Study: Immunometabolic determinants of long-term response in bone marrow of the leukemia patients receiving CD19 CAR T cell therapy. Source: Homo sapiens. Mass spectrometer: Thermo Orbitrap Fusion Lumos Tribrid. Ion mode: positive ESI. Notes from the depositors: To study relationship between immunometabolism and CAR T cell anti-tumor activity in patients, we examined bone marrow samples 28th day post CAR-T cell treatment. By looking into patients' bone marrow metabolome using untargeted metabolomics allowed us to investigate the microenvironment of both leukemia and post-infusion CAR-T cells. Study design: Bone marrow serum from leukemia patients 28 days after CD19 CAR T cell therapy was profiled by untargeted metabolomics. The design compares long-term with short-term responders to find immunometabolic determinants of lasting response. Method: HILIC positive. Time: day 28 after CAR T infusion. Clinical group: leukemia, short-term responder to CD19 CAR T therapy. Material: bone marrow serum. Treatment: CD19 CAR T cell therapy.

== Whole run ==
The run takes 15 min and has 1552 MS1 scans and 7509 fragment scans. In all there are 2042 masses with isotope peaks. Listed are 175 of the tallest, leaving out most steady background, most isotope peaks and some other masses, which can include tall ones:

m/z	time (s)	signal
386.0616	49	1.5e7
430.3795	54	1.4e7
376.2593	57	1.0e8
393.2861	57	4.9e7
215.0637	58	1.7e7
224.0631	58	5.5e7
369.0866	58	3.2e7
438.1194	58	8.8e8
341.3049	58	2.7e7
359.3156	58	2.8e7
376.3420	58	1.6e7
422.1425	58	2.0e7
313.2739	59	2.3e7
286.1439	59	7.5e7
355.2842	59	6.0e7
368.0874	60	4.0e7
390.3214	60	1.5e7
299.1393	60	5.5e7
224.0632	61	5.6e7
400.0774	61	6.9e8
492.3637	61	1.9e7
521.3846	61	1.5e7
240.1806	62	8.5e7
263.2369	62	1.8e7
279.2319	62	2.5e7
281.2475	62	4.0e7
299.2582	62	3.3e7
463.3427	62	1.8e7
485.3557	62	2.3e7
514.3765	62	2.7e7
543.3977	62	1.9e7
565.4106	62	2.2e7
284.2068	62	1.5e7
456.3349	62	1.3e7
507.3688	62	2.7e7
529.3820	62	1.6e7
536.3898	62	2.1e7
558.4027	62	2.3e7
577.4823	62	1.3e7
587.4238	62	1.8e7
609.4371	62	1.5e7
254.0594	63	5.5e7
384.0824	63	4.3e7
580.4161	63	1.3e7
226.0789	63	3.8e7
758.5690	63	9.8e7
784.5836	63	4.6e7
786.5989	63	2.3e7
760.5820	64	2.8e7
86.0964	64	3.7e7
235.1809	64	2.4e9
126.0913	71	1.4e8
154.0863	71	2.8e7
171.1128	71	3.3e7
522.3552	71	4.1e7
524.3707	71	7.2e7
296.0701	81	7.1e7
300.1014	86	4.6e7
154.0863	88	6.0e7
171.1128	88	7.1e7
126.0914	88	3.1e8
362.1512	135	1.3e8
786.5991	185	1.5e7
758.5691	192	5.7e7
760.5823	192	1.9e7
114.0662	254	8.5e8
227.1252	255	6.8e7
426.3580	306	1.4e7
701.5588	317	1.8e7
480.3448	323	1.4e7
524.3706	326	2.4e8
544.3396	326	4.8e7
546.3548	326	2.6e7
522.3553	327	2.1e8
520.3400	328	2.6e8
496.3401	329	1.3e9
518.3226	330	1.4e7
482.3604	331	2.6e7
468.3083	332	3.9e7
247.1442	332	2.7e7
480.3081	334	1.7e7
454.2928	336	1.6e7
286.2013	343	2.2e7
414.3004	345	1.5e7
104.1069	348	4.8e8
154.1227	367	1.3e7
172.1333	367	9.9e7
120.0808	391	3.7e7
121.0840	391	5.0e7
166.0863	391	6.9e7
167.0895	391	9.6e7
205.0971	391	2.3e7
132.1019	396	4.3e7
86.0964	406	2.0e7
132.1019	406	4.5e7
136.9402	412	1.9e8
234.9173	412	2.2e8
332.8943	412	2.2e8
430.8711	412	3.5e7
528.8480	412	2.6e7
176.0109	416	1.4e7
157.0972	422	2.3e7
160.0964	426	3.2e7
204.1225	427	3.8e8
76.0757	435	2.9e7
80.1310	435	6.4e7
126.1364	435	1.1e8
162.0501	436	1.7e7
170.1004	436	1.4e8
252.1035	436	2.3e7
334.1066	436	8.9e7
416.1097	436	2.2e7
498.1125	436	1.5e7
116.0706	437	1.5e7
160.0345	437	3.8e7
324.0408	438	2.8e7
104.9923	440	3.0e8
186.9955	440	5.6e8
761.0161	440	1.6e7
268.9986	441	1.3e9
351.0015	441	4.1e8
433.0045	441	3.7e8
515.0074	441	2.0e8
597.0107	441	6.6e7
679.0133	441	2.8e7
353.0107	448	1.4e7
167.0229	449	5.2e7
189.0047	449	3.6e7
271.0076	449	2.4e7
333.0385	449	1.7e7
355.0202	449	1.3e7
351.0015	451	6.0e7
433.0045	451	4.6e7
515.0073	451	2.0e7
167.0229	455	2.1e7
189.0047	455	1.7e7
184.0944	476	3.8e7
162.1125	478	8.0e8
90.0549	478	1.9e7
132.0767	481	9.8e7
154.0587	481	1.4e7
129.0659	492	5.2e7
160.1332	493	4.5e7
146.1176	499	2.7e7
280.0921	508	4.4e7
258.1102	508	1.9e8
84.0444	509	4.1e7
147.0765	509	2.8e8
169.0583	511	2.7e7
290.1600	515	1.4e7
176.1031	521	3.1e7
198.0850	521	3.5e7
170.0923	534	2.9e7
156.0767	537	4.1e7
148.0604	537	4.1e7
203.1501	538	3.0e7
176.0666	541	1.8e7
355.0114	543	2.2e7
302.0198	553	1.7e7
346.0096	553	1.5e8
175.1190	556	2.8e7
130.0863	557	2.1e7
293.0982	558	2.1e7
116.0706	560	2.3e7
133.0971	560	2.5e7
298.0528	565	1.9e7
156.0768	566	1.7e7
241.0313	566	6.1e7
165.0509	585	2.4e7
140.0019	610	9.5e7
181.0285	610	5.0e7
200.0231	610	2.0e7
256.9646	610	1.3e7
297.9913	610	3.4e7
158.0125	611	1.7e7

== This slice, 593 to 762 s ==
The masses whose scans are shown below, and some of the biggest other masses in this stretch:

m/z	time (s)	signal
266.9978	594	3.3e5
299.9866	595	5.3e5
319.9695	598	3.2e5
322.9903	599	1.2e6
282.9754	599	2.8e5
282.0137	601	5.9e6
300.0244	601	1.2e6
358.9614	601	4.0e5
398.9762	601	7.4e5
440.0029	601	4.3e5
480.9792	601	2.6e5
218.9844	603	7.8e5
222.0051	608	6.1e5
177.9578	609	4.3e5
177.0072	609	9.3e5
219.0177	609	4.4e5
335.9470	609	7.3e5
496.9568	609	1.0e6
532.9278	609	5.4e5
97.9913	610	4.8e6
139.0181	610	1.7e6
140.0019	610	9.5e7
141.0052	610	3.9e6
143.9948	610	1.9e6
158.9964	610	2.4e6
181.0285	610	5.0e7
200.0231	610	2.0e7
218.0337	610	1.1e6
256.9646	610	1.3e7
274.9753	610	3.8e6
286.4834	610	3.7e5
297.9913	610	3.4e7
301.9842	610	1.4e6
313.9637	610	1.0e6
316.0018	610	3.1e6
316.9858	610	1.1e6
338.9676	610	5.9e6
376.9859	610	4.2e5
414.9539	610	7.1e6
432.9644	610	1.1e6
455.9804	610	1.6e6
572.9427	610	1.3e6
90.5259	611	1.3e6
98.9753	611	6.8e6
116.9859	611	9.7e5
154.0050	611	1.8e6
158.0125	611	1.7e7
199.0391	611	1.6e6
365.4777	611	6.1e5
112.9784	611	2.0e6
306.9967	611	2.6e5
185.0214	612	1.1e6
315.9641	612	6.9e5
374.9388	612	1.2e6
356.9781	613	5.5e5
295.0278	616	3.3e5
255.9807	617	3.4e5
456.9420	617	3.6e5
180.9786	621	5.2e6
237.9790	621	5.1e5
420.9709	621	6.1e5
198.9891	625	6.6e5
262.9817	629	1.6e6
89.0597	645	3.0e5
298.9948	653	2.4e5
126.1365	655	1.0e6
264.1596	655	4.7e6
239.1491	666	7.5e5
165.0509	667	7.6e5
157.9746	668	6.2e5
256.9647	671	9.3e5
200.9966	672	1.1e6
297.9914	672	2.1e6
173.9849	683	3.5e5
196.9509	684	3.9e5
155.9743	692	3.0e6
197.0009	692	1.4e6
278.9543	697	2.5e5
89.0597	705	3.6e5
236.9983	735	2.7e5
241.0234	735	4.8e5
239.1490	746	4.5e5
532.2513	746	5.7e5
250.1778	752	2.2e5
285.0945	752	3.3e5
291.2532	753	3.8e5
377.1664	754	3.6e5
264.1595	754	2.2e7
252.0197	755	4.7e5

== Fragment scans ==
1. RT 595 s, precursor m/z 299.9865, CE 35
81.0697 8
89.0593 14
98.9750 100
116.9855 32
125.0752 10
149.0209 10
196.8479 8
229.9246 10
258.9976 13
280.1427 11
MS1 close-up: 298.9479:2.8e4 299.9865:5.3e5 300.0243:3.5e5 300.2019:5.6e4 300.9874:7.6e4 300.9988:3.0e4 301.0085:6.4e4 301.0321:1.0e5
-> Low-mass fragments fit 89.0593 C4H9O2+, 81.0697 C6H9+.

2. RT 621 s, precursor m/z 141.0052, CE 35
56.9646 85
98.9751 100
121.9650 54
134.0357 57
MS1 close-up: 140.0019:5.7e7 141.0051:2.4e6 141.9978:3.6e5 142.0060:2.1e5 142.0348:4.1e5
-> Reads as inorganic or metal-containing ion.

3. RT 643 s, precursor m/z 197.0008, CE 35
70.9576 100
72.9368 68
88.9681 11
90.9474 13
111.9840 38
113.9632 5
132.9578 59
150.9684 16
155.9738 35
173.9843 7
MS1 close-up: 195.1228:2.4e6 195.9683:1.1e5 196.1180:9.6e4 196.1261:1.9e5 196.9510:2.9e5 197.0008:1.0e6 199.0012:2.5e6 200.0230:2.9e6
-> Reads as inorganic or metal-containing ion.

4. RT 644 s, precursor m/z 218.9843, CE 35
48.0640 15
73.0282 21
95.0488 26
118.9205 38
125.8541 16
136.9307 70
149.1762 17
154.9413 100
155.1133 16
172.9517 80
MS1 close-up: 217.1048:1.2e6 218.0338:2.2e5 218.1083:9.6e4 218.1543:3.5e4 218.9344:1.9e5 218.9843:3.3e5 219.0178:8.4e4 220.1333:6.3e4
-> Reads as inorganic or metal-containing ion.

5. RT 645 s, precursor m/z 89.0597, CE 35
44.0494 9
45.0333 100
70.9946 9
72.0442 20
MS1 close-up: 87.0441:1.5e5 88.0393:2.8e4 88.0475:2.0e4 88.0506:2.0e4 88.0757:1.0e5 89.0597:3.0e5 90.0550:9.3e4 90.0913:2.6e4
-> Ion formula C4H9O2+; adduct and structure open. Possibly formed in the source.
Fragment ions:
- m/z 45.0333 C2H5O+ loss of C2H4O

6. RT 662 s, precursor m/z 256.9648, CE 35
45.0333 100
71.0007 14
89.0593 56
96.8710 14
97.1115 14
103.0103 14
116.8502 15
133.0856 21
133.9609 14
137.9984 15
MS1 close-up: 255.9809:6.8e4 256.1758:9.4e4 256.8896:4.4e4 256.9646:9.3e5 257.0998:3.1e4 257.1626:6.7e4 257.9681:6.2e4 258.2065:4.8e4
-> Low-mass fragments fit 45.0333 C2H5O+.

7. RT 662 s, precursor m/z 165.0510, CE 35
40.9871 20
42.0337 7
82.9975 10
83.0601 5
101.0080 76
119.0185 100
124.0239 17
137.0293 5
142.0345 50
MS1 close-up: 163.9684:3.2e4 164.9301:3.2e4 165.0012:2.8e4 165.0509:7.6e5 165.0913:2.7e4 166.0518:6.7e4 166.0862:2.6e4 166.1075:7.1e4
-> Likely magnesium adduct ion: MgC6H9N2O2+.

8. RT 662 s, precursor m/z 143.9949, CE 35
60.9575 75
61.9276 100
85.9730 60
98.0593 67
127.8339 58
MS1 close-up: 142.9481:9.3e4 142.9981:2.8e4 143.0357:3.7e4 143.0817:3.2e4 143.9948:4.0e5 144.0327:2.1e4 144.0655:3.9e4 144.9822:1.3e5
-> Reads as inorganic or metal-containing ion.

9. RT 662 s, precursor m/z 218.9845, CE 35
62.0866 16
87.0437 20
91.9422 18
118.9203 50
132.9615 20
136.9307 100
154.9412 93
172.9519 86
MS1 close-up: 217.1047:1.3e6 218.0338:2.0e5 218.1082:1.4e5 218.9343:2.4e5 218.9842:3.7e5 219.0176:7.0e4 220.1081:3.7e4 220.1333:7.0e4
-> Reads as inorganic or metal-containing ion.

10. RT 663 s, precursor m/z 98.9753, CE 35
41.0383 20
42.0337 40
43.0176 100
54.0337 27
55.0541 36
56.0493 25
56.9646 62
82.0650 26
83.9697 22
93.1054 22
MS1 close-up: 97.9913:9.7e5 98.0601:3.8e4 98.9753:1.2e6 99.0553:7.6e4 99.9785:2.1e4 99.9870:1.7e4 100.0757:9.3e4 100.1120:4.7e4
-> Neutral losses: C2H2O to 56.9646.

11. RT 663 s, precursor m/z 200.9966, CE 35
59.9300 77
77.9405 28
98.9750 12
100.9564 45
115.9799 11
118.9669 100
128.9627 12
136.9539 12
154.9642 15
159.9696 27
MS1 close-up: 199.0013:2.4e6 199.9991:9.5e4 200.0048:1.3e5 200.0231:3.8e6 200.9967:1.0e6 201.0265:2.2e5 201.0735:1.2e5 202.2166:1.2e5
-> Reads as inorganic or metal-containing ion.

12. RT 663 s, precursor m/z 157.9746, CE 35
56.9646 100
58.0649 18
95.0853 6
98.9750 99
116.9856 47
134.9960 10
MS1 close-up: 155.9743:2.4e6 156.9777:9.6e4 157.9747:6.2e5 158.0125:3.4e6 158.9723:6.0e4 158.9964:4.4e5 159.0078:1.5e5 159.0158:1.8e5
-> Reads as inorganic or metal-containing ion. The spectrum may be mixed.

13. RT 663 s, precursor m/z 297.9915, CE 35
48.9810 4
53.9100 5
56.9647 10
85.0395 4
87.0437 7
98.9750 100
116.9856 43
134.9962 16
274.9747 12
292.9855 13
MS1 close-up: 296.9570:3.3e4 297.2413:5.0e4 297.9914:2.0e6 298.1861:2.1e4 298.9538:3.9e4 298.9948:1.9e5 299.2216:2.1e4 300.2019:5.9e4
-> Reads as inorganic or metal-containing ion.

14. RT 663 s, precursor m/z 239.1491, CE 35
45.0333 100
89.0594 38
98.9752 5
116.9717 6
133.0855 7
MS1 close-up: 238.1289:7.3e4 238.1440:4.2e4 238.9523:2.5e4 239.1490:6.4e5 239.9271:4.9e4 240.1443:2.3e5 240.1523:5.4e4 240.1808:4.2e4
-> [M+H]+ of C10H22O6; probably pentaethylene glycol, OCCOCCOCCOCCOCCO or a near isomer. Class: Organooxygen compounds.
Chance of each structure for C10H22O6 [M+H]+:
- 48% pentaethylene glycol, OCCOCCOCCOCCOCCO
- 52% other
Fragment ions:
- m/z 133.0855 C6H13O3+ loss of C4H10O3
- m/z 89.0594 C4H9O2+ loss of C6H14O4
- m/z 45.0333 C2H5O+ loss of C8H18O5

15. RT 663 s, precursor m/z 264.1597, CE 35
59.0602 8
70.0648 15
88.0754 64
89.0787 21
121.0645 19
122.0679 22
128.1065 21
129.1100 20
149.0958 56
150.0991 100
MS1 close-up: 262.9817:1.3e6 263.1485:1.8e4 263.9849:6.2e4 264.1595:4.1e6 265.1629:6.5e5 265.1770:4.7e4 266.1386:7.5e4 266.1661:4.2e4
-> Ion C15H22NO3+, likely [M+H]+ of C15H21NO3; structure open.
Chance of each structure for C15H21NO3 [M+H]+:
- 27% 1-(4-methoxyphenyl)-2-methyl-2-morpholin-4-ylpropan-1-one, COc1ccc(C(=O)C(C)(C)N2CCOCC2)cc1
- 5% 1-(3-methoxyphenyl)-2-methyl-2-morpholin-4-ylpropan-1-one, COc1cccc(C(=O)C(C)(C)N2CCOCC2)c1
- 4% 2-(4-methoxyphenyl)-2-methyl-1-morpholin-4-ylpropan-1-one, COc1ccc(C(C)(C)C(=O)N2CCOCC2)cc1
- 64% other
Fragment ions:
- m/z 149.0958 C10H13O+ loss of C5H9NO2
- m/z 128.1065 C7H14NO+ loss of C8H8O2
- m/z 121.0645 C8H9O+ loss of C7H13NO2
- m/z 88.0754 C4H10NO+ loss of C11H12O2
- m/z 70.0648 C4H8N+ loss of C11H14O3

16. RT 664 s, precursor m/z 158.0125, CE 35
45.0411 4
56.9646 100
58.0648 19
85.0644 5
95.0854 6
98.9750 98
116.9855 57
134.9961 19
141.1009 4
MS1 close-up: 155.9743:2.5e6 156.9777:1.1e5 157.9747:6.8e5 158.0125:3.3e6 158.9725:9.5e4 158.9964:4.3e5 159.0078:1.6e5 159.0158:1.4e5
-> Reads as inorganic or metal-containing ion.

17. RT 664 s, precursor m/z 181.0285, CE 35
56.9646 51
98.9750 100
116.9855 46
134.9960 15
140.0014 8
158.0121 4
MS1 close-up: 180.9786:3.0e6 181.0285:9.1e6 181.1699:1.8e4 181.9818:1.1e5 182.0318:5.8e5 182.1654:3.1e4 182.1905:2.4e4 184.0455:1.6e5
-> Reads as inorganic or metal-containing ion.

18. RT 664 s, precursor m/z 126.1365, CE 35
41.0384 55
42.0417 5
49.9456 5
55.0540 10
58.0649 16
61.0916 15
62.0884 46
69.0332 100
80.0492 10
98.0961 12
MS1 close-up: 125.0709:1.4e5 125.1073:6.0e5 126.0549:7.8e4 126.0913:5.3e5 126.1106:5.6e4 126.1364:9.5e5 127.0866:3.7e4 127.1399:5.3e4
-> Not annotated.

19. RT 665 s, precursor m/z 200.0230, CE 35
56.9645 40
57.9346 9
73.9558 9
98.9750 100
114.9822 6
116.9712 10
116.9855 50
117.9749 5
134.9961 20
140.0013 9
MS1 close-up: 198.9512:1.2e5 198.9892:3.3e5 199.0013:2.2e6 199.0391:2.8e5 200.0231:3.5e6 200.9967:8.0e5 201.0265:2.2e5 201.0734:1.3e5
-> Reads as inorganic or metal-containing ion.

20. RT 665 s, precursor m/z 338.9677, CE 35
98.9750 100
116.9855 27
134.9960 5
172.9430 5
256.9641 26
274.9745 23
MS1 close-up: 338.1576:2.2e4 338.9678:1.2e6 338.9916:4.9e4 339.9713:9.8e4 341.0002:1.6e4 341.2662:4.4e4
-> Reads as inorganic or metal-containing ion.

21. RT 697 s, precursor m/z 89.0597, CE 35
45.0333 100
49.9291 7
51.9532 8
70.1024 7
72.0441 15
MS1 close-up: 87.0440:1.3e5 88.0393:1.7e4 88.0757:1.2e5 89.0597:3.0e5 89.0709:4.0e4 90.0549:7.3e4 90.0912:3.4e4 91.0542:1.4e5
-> Ion formula C4H9O2+; adduct and structure open. Possibly formed in the source.
Fragment ions:
- m/z 45.0333 C2H5O+ loss of C2H4O

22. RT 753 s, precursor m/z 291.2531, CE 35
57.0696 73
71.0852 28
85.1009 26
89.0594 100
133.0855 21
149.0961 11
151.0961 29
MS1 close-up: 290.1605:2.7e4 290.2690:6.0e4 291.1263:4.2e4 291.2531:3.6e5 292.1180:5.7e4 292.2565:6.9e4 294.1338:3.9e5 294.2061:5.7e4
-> [M+H]+ of C16H34O4; probably 2-[2-(2-decoxyethoxy)ethoxy]ethanol, CCCCCCCCCCOCCOCCOCCO or a near isomer.
Fragment ions:
- m/z 151.0961 C6H15O4+ loss of C10H20
- m/z 85.1009 C6H13+
- m/z 71.0852 C5H11+
- m/z 57.0696 C4H9+

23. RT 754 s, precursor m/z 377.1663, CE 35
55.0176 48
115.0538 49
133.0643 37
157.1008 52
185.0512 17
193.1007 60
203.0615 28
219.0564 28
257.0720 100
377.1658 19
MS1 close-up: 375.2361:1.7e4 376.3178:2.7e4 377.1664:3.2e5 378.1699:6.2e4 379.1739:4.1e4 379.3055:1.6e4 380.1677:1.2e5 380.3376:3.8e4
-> Best ion formula, uncertain: C24H26O2P+.

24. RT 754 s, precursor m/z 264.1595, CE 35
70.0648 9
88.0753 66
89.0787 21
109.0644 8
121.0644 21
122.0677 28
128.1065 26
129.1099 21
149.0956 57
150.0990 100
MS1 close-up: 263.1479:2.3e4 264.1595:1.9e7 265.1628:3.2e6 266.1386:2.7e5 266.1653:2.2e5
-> Ion C15H22NO3+, likely [M+H]+ of C15H21NO3; structure open.
Chance of each structure for C15H21NO3 [M+H]+:
- 27% 1-(4-methoxyphenyl)-2-methyl-2-morpholin-4-ylpropan-1-one, COc1ccc(C(=O)C(C)(C)N2CCOCC2)cc1
- 5% 1-(3-methoxyphenyl)-2-methyl-2-morpholin-4-ylpropan-1-one, COc1cccc(C(=O)C(C)(C)N2CCOCC2)c1
- 4% 2-(4-methoxyphenyl)-2-methyl-1-morpholin-4-ylpropan-1-one, COc1ccc(C(C)(C)C(=O)N2CCOCC2)cc1
- 64% other
Fragment ions:
- m/z 149.0956 C10H13O+ loss of C5H9NO2
- m/z 128.1065 C7H14NO+ loss of C8H8O2
- m/z 121.0644 C8H9O+ loss of C7H13NO2
- m/z 109.0644 C7H9O+ loss of C8H13NO2
- m/z 88.0753 C4H10NO+ loss of C11H12O2
- m/z 70.0648 C4H8N+ loss of C11H14O3

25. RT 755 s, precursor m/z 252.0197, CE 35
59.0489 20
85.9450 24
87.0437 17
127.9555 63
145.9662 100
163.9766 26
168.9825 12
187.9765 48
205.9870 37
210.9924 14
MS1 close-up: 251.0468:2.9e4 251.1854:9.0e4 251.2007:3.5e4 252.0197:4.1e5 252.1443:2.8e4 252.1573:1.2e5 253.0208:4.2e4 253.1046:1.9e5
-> Reads as inorganic or metal-containing ion.

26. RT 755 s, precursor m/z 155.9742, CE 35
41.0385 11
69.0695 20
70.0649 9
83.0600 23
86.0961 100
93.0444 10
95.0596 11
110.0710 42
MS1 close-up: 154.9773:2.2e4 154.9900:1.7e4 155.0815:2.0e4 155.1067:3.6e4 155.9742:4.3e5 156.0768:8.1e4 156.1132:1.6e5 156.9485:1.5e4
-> No annotation.

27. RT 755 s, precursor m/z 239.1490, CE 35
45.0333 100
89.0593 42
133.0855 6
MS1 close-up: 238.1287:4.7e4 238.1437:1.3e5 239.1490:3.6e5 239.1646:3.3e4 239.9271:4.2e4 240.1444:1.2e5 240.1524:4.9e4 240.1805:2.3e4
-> [M+H]+ of C10H22O6; probably pentaethylene glycol, OCCOCCOCCOCCOCCO or a near isomer.
Chance of each structure for C10H22O6 [M+H]+:
- 49% pentaethylene glycol, OCCOCCOCCOCCOCCO
- 51% other
Fragment ions:
- m/z 133.0855 C6H13O3+ loss of C4H10O3
- m/z 89.0593 C4H9O2+ loss of C6H14O4
- m/z 45.0333 C2H5O+ loss of C8H18O5

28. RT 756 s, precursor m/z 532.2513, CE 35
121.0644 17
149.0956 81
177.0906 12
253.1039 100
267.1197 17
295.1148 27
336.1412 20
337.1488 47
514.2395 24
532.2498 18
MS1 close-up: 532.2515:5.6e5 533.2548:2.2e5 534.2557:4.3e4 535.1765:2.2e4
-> Formula candidates: C26H39NNaO9+ 0.83. The first would be C26H39NO9 as [M+Na]+. Assuming C26H39NNaO9+: assigned ions: 514.2395 C26H37NNaO8+, 337.1488 C14H25O9+, 336.1412 C15H23NNaO6+, 295.1148 C13H20NaO6+, 267.1197 C12H20NaO5+, 253.1039 C11H18NaO5+, 177.0906 C11H13O2+, 149.0956 C10H13O+, 121.0644 C8H9O+. Neutral losses: H2O to 514.2395.

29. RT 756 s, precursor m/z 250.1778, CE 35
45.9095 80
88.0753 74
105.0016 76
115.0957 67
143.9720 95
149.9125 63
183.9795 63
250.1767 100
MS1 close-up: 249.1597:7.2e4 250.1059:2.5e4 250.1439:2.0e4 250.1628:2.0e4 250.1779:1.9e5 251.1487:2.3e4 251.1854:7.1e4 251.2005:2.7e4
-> Ion formula C13H25NNaO2+; adduct and structure open. Another ion of the same compound would help confirm this. Much of the strong signal is not assigned to this ion.

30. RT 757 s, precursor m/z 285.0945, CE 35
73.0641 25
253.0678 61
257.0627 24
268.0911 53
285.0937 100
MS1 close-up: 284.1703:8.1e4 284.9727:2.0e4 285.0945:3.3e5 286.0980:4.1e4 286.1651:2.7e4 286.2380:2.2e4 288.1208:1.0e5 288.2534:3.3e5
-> Best ion formula, uncertain: C11H18NaO7+.
Fragment ions:
- m/z 285.0937 C11H18NaO7+ (precursor)
- m/z 257.0627 C9H14NaO7+ loss of C2H4
- m/z 253.0678 C10H14NaO6+ loss of CH4O
- m/z 73.0641 C4H9O+

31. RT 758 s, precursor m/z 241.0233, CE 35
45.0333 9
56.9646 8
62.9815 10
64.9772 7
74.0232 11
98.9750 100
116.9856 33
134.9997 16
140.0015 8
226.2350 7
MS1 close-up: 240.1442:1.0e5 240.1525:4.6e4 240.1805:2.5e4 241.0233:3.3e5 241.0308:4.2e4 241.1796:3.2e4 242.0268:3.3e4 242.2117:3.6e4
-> Low-mass fragments fit 74.0232 C2H4NO2+, 45.0333 C2H5O+.

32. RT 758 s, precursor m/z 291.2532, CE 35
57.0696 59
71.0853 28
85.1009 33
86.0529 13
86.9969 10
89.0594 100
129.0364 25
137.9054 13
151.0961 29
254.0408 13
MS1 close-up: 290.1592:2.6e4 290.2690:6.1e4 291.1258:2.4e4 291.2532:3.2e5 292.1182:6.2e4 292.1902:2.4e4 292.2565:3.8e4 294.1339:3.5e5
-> [M+H]+ of C16H34O4; probably 2-[2-(2-decoxyethoxy)ethoxy]ethanol, CCCCCCCCCCOCCOCCOCCO or a near isomer.
Fragment ions:
- m/z 151.0961 C6H15O4+ loss of C10H20
- m/z 85.1009 C6H13+
- m/z 71.0853 C5H11+
- m/z 57.0696 C4H9+

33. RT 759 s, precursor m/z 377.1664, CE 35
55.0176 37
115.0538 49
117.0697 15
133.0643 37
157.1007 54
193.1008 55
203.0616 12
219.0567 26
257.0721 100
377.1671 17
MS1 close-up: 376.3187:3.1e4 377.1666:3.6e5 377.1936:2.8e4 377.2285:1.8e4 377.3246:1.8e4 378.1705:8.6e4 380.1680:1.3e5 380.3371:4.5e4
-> Best ion formula, uncertain: C24H26O2P+.

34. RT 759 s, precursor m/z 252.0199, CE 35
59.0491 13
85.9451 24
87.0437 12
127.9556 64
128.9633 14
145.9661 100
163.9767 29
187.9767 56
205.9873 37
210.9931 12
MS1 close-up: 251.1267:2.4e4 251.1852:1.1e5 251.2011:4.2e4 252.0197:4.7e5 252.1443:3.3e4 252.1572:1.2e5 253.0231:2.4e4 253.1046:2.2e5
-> Reads as inorganic or metal-containing ion.

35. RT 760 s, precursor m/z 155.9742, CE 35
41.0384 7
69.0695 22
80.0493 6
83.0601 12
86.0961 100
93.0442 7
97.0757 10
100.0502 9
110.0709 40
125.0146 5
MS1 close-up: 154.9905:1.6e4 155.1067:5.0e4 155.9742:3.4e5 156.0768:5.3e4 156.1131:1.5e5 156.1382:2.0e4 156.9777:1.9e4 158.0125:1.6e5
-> Unassigned.

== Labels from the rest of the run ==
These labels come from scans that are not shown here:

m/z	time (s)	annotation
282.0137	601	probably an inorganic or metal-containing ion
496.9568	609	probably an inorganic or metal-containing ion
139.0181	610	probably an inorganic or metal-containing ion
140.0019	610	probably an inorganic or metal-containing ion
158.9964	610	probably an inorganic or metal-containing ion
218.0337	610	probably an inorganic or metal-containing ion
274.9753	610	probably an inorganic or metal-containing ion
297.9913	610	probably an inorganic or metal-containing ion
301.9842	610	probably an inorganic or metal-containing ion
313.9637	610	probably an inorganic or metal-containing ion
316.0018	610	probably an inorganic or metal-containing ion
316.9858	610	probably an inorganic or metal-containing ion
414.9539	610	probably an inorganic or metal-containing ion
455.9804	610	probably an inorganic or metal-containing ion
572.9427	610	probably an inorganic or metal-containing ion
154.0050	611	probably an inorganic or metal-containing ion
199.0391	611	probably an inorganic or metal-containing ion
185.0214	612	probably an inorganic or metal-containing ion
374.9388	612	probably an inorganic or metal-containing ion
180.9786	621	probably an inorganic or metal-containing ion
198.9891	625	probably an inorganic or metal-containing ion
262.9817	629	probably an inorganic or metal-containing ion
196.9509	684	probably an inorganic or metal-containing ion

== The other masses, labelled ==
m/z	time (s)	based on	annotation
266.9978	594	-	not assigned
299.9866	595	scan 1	not assigned
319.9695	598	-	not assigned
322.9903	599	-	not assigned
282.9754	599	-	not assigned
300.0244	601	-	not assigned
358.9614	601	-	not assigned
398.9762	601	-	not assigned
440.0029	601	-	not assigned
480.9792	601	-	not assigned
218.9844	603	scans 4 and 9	probably an inorganic or metal-containing ion
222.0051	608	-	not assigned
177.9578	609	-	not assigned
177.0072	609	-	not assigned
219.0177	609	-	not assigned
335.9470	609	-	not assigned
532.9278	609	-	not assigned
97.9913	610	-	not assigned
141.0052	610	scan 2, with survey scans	probably an isotope peak of 140.0019
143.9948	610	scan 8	probably an inorganic or metal-containing ion
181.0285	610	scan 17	probably an inorganic or metal-containing ion
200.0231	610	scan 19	probably an inorganic or metal-containing ion
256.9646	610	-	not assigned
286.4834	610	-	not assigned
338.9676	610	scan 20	probably an inorganic or metal-containing ion
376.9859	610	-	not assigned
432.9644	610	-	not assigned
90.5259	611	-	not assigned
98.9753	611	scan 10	not assigned
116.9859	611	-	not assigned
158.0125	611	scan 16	probably an inorganic or metal-containing ion
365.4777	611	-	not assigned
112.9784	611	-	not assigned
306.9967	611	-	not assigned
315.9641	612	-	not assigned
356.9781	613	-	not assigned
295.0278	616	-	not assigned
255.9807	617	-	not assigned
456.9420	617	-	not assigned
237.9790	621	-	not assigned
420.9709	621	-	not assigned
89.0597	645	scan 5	C4H9O2+
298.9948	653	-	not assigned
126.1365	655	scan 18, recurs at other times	not assigned (perhaps background, or a peak's tail)
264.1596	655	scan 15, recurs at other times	probably C15H21NO3 [M+H]+ (perhaps background, or a peak's tail)
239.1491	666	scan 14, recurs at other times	likely pentaethylene glycol or an isomer, C10H22O6 [M+H]+, usually a lab contaminant (perhaps background, or a peak's tail)
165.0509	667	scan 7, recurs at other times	probably a magnesium adduct ion (perhaps background, or a peak's tail)
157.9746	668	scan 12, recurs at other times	probably an inorganic or metal-containing ion (perhaps background, or a peak's tail)
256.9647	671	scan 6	not assigned
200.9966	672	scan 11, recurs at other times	probably an inorganic or metal-containing ion (perhaps background, or a peak's tail)
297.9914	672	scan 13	probably an inorganic or metal-containing ion
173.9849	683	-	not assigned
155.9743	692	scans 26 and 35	not assigned
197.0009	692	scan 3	probably an inorganic or metal-containing ion
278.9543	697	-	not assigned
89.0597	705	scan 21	C4H9O2+
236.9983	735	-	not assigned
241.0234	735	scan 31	not assigned
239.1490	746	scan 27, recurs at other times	likely pentaethylene glycol or an isomer, C10H22O6 [M+H]+, usually a lab contaminant (perhaps background, or a peak's tail)
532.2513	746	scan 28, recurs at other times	not assigned (perhaps background, or a peak's tail)
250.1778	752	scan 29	probably C13H25NNaO2+ (the spectrum may be mixed)
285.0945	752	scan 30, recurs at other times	tentatively C11H18NaO7+ (perhaps background, or a peak's tail)
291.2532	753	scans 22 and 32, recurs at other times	likely 2-[2-(2-decoxyethoxy)ethoxy]ethanol or an isomer, C16H34O4 [M+H]+, usually a lab contaminant (perhaps background, or a peak's tail)
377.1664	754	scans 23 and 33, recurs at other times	tentatively C24H26O2P+ (perhaps background, or a peak's tail)
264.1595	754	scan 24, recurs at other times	probably C15H21NO3 [M+H]+ (perhaps background, or a peak's tail)
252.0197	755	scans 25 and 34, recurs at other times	probably an inorganic or metal-containing ion (perhaps background, or a peak's tail)